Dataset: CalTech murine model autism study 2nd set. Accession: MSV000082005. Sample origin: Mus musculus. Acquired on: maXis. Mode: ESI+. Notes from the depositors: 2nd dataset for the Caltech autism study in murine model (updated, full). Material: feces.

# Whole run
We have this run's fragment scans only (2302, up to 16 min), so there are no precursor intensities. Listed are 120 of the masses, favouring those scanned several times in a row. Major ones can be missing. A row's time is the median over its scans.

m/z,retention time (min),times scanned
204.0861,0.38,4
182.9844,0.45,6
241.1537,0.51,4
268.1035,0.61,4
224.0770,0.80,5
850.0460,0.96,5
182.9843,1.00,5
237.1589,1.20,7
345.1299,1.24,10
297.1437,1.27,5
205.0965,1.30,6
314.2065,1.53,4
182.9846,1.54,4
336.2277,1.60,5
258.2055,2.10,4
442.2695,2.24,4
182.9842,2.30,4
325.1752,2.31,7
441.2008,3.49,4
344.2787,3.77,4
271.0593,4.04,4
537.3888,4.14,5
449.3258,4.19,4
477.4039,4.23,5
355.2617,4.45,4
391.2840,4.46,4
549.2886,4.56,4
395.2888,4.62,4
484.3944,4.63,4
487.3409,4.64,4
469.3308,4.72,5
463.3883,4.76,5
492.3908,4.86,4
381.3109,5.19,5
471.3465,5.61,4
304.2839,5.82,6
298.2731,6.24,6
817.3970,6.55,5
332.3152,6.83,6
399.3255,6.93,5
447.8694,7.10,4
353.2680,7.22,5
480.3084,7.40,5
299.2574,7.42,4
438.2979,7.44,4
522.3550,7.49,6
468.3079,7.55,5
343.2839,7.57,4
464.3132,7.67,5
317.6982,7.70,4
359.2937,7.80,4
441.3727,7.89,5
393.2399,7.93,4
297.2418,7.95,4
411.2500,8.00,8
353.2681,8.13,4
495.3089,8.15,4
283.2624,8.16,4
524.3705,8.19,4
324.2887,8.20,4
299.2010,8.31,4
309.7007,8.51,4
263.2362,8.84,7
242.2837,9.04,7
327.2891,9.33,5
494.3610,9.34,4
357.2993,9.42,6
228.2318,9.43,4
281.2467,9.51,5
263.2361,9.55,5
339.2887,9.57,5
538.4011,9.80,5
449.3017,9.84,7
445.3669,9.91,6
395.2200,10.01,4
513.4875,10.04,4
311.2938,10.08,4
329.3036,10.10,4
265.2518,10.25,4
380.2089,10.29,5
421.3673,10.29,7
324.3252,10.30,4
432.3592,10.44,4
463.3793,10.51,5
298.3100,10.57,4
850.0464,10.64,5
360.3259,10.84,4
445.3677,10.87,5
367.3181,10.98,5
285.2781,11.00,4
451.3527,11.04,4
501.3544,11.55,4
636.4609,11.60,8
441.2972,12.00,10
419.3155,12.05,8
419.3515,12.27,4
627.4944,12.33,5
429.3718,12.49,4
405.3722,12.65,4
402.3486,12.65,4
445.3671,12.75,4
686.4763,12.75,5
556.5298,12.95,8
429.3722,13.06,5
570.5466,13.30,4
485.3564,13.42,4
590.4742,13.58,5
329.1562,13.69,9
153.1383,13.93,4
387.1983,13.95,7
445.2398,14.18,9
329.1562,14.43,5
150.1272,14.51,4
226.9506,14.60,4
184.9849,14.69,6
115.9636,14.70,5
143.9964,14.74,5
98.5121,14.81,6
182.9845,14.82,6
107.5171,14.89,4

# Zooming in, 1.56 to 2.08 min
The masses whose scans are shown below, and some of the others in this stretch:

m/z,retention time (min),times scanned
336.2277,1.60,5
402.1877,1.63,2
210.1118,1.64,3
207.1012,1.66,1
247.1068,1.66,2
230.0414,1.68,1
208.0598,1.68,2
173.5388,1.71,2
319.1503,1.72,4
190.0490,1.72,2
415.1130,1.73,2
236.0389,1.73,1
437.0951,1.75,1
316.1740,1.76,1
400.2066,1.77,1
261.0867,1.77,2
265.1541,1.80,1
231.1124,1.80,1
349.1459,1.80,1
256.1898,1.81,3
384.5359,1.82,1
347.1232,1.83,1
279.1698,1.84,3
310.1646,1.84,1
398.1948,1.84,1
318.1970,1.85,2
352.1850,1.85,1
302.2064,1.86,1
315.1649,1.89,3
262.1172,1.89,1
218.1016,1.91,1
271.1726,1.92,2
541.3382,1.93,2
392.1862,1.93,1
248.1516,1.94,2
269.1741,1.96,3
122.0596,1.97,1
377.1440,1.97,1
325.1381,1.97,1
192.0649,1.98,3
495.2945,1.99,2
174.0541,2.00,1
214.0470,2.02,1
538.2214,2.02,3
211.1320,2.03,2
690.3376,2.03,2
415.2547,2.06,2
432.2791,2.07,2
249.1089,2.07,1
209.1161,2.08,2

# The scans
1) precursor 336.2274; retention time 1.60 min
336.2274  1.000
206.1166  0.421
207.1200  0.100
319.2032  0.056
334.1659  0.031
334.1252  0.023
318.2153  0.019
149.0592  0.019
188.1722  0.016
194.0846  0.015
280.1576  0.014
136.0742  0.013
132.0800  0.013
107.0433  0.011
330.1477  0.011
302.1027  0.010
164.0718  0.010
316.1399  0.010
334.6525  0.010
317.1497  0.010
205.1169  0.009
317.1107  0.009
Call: Formula candidates: C18H30N3O3+ 0.80. If right, neutral C18H29N3O3, [M+H]+. Under C18H30N3O3+: assigned product ions: 318.2153 C18H28N3O2+, 206.1166 C12H16NO2+, 149.0592 C9H9O2+.

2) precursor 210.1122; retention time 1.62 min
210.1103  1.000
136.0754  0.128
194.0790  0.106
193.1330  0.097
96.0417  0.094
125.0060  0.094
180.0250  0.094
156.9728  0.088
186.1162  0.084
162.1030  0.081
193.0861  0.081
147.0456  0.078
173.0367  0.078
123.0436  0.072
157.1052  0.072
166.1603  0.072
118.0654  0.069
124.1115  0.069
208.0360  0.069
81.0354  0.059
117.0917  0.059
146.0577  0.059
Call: Ion C11H16NO3+, likely [M+H]+ of C11H15NO3; structure open.

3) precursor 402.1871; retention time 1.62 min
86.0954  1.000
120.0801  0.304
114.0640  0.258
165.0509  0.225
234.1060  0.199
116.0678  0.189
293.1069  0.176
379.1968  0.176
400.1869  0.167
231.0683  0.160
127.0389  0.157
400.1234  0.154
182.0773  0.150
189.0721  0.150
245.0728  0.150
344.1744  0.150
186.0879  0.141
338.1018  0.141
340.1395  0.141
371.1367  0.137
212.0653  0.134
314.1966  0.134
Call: By mass alone: 120.0801 C8H10N+, 86.0954 C5H12N+. Commonly read as 120.0801 (phenylalanine immonium), 86.0954 (leucine or isoleucine immonium), though other structures fit.

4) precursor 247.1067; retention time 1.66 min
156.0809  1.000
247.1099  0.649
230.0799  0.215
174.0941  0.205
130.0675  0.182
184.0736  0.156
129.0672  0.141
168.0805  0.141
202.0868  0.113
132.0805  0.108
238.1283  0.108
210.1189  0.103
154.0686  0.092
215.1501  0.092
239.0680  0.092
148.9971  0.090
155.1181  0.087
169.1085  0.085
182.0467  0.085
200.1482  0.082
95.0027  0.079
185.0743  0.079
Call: Formula candidates: C13H15N2O3+ 0.80. If right, neutral C13H14N2O3, [M+H]+. Under C13H15N2O3+: assigned ions: 230.0799 C13H12NO3+, 202.0868 C12H12NO2+, 168.0805 C12H10N+, 156.0809 C11H10N+, 132.0805 C9H10N+. Precursor loses NH3 to 230.0799.

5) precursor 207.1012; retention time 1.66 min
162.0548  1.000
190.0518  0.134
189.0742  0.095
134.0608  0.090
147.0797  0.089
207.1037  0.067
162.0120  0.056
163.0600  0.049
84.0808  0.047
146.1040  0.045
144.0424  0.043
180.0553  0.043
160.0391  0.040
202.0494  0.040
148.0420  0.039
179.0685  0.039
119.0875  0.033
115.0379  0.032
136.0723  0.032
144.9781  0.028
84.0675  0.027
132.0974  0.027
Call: Probably not a sample metabolite as such: calcium adduct ion, CaC6H19N2O3+. (p = 0.51)

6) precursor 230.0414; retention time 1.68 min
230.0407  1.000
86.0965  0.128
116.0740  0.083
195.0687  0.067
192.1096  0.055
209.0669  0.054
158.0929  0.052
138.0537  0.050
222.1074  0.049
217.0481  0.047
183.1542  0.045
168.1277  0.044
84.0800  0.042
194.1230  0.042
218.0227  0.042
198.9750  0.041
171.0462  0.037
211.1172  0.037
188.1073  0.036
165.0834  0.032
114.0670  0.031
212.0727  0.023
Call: Composition C10H9NNaO4+; not identified further. This ion alone may not settle the call.

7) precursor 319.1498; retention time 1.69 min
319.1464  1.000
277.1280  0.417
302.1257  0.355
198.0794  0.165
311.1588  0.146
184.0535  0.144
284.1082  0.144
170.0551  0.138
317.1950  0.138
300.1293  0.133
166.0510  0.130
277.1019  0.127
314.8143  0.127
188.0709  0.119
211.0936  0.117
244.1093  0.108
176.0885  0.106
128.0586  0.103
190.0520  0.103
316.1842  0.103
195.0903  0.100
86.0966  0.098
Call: Precursor loses C3H6 to 277.1019. By mass alone: 86.0966 C5H12N+. Commonly read as 86.0966 (leucine or isoleucine immonium), though other structures fit.

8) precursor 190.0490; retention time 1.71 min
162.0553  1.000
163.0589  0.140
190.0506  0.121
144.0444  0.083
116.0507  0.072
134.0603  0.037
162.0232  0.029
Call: Ion C10H8NO3+, likely [M+H]+ of C10H7NO3; structure open. This scan alone may not settle the call. (p = 0.78).
Candidates for C10H7NO3 [M+H]+, with the chance of each:
Kynurenic acid, O=C(O)c1cc(=O)c2ccccc2[nH]1, p=12%
none of these, p=88%
Peak formulas, by exact mass:
m/z 144.0444 C9H6NO+ loss of CH2O2
m/z 162.0553 C9H8NO2+ loss of CO
m/z 190.0506 precursor

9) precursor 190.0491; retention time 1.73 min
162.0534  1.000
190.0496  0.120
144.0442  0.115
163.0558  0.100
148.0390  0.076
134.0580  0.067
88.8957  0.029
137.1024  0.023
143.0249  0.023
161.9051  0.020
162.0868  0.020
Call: Ion C10H8NO3+, likely [M+H]+ of C10H7NO3; structure open. This scan alone may not settle the call. (p = 0.79).
Candidates for C10H7NO3 [M+H]+, with the chance of each:
Kynurenic acid, O=C(O)c1cc(=O)c2ccccc2[nH]1, p=12%
none of these, p=88%
Peak formulas, by exact mass:
m/z 144.0442 C9H6NO+ loss of CH2O2
m/z 148.0390 C8H6NO2+ loss of C2H2O
m/z 162.0534 C9H8NO2+ loss of CO
m/z 190.0496 precursor

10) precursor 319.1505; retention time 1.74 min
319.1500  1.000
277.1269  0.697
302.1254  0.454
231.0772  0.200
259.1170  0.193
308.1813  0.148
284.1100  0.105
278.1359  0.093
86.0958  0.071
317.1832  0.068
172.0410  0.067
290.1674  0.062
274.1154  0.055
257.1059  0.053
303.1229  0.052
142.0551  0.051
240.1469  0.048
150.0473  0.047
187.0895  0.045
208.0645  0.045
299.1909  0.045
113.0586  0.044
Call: Ion formula probably C14H19N6O3+. This scan alone may not settle the call. (p = 0.68).
Peak formulas, by exact mass:
m/z 86.0958 C5H12N+
m/z 113.0586 C6H9O2+
m/z 231.0772 C12H11N2O3+ loss of C2H8N4
m/z 259.1170 C13H15N4O2+ loss of CH4N2O
m/z 277.1269 C13H17N4O3+ loss of CH2N2
m/z 278.1359 C13H18N4O3+•
m/z 302.1254 C14H16N5O3+ loss of NH3
m/z 319.1500 precursor

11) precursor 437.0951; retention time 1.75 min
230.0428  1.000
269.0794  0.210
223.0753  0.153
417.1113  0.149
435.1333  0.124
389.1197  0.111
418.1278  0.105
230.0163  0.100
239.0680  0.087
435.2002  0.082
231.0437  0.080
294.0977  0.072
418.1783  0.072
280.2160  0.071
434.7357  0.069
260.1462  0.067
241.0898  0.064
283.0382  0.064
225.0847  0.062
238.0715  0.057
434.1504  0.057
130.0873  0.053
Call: Ion formula probably C20H18N2NaO8+. This scan alone may not settle the call. (p = 0.72).
Peak formulas, by exact mass:
m/z 223.0753 C15H11O2+
m/z 238.0715 C11H12NO5+
m/z 294.0977 C14H16NO6+

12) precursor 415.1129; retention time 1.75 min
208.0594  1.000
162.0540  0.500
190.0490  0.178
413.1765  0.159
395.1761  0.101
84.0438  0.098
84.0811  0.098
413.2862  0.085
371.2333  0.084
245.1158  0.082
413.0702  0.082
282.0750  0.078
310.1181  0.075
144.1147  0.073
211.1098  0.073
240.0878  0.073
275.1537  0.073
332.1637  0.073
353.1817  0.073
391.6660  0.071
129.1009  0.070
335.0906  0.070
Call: Composition C20H19N2O8+; not identified further. This scan alone may not settle the call. (p = 0.96).
Peak formulas, by exact mass:
m/z 84.0438 C4H6NO+
m/z 84.0811 C5H10N+
m/z 162.0540 C9H8NO2+
m/z 190.0490 C10H8NO3+
m/z 208.0594 C10H10NO4+
m/z 211.1098 C15H15O+
m/z 282.0750 C16H12NO4+

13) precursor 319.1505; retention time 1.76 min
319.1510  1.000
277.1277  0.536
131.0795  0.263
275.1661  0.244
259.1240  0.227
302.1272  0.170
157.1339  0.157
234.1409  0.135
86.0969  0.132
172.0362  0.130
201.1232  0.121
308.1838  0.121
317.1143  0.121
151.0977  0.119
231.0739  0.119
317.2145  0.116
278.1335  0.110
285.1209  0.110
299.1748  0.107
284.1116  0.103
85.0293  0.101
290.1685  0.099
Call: Ion formula probably C14H19N6O3+. This scan alone may not settle the call.

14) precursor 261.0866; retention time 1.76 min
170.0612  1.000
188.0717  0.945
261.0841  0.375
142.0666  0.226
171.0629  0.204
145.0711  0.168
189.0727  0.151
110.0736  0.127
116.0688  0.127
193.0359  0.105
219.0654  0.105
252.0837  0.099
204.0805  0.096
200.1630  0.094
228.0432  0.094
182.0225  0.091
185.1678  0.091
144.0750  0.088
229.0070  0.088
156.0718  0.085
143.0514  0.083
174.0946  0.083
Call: Ion formula probably C13H13N2O4+. This scan alone may not settle the call.

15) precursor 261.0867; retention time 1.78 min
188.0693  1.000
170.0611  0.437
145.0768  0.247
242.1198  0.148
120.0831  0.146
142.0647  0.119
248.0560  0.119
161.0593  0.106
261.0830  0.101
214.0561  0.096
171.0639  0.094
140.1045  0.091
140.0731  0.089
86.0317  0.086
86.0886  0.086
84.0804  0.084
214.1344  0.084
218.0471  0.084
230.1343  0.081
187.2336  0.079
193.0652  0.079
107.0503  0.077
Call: Ion formula probably C13H13N2O4+. (p = 0.58).
Candidates for C13H12N2O4 [M+H]+, with the chance of each:
O=C(O)C1Cc2c([nH]c3ccccc23)C(C(=O)O)N1, p=38%
none of these, p=62%
Peak formulas, by exact mass:
m/z 142.0647 C10H8N+
m/z 161.0593 C10H9O2+
m/z 188.0693 C11H10NO2+ loss of C2H3NO2
m/z 261.0830 precursor

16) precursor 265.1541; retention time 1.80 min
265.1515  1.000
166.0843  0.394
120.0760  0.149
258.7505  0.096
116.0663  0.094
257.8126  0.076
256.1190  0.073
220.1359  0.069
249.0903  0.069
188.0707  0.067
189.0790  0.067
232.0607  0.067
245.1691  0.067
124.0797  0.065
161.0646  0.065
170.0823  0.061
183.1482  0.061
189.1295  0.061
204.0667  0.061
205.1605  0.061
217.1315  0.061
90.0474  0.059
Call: Ion formula probably C14H21N2O3+. This scan alone may not settle the call.

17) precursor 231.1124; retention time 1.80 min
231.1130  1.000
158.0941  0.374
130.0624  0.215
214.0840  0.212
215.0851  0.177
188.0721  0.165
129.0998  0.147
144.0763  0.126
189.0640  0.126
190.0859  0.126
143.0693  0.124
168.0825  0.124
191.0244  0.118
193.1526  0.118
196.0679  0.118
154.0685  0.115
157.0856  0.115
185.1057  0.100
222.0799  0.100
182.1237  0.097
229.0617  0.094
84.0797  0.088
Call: Composition C13H15N2O2+; not identified further. Some main peaks are unassigned, so the spectrum may be mixed.

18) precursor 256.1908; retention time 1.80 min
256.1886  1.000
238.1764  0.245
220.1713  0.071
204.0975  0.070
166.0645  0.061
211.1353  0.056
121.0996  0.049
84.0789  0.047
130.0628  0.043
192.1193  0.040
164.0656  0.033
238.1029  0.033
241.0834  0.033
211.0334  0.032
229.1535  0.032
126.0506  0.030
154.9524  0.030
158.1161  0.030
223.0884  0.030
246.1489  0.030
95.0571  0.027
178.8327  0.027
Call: Ion formula probably C14H26NO3+.

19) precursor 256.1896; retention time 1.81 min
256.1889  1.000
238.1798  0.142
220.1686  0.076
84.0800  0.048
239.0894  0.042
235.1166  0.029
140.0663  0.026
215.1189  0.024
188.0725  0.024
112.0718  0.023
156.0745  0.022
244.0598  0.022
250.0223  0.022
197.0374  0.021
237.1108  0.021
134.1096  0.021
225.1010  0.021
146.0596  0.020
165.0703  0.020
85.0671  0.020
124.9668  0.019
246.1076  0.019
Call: Composition C14H26NO3+; not identified further. This scan alone may not settle the call.

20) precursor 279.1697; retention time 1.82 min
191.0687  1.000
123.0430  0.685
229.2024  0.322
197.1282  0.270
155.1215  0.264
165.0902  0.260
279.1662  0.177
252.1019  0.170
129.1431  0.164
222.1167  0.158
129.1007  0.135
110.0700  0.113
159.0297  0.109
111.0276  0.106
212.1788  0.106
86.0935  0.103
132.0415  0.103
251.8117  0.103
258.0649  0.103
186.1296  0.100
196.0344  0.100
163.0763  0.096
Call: Ion C15H23N2O3+, likely [M+H]+ of C15H22N2O3; structure open. This scan alone may not settle the call. (p = 0.76).
Peak formulas, by exact mass:
m/z 123.0430 C7H7O2+
m/z 129.1007 C6H13N2O+
m/z 165.0902 C10H13O2+
m/z 191.0687 C11H11O3+ loss of C4H12N2
m/z 197.1282 C10H17N2O2+ loss of C5H6O
m/z 279.1662 precursor

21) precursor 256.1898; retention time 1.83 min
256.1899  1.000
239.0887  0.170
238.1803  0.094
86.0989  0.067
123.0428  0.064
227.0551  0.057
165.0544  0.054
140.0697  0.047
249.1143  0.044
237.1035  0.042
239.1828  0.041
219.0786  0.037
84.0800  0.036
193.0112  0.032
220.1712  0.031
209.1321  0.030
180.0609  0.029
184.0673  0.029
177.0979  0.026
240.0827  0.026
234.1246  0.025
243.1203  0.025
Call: Ion formula probably C14H26NO3+. This scan alone may not settle the call.

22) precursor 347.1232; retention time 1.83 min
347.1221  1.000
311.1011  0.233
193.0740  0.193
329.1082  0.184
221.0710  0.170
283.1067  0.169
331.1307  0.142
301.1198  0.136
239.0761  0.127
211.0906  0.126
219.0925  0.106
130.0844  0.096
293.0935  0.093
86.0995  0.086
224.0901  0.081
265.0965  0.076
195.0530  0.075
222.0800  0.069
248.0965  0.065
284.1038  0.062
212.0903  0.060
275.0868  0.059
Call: Ion C17H19N2O6+, likely [M+H]+ of C17H18N2O6; structure open.

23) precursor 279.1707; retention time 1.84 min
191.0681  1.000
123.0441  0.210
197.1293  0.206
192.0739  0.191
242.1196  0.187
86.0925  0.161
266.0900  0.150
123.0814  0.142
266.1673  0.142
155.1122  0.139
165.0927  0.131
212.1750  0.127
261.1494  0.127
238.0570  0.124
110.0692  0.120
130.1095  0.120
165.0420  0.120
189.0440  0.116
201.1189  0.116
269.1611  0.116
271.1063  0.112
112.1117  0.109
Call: Ion C15H23N2O3+, likely [M+H]+ of C15H22N2O3; structure open.

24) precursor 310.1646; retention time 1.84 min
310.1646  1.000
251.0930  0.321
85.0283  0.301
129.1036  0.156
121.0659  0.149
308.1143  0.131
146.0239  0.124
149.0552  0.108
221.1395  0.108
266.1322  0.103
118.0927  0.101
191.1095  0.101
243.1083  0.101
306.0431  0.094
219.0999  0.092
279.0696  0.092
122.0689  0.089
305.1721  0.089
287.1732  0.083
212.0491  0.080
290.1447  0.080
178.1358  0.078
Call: Ion formula probably C16H24NO5+. This scan alone may not settle the call.

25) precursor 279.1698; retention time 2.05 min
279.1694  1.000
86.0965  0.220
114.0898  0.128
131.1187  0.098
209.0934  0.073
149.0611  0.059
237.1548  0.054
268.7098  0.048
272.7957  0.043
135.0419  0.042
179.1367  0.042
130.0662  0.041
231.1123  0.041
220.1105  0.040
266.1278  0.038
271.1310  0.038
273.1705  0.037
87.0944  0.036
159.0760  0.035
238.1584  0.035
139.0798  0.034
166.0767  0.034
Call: Ion formula probably C15H23N2O3+. This scan alone may not settle the call.

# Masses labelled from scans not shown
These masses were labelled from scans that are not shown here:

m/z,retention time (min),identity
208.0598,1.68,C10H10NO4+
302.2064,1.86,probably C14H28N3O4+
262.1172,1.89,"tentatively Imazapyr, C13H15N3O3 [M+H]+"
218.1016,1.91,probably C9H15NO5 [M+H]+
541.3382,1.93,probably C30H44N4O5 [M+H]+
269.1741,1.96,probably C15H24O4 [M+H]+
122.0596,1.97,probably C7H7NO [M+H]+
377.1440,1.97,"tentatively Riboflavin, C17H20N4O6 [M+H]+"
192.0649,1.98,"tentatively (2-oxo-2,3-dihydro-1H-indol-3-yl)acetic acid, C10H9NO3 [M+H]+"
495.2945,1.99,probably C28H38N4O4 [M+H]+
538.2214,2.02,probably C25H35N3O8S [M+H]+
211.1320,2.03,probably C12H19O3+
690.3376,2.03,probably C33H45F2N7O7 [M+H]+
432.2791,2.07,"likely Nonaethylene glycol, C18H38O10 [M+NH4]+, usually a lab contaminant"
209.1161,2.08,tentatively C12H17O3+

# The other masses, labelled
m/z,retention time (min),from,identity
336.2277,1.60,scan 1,unlabelled
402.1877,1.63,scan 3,unlabelled
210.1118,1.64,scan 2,probably C11H15NO3 [M+H]+
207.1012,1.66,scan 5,probably a calcium adduct ion
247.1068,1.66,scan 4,unlabelled
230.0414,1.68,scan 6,probably C10H9NNaO4+
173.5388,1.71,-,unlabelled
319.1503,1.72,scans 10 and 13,tentatively C14H19N6O3+
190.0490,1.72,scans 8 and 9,probably C10H7NO3 [M+H]+
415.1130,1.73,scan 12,probably C20H19N2O8+
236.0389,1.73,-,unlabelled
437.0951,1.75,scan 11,tentatively C20H18N2NaO8+
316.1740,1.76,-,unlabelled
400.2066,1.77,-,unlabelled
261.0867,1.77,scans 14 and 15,tentatively C13H13N2O4+
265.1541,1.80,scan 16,tentatively C14H21N2O3+
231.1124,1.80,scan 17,probably C13H15N2O2+ (the spectrum may be mixed)
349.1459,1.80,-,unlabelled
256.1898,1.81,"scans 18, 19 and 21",tentatively C14H26NO3+
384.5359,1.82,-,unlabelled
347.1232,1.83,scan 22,probably C17H18N2O6 [M+H]+
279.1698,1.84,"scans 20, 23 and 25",probably C15H22N2O3 [M+H]+
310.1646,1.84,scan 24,tentatively C16H24NO5+
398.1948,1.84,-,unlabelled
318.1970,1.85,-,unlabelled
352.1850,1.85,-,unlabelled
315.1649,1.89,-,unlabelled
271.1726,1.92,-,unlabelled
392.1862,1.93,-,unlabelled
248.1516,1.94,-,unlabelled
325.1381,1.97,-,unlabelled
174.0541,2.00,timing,"probably [M+H-H2O]+ of the molecule that gives 192.0649 (tentatively (2-oxo-2,3-dihydro-1H-indol-3-yl)acetic acid)"
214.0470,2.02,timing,"probably [M+Na]+ of the molecule that gives 192.0649 (tentatively (2-oxo-2,3-dihydro-1H-indol-3-yl)acetic acid)"
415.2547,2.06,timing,"probably [M+H]+ of the molecule that gives 432.2791 (likely Nonaethylene glycol), usually a lab contaminant"
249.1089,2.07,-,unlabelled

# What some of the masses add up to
- At 1.98 min, 3 masses probably come from one molecule, tentatively (2-oxo-2,3-dihydro-1H-indol-3-yl)acetic acid (C10H9NO3): 192.0649 [M+H]+, 214.0470 [M+Na]+ and 174.0541 [M+H-H2O]+.
- At 2.07 min, 2 masses probably come from one molecule, likely Nonaethylene glycol (C18H38O10), usually a lab contaminant: 432.2791 [M+NH4]+ and 415.2547 [M+H]+.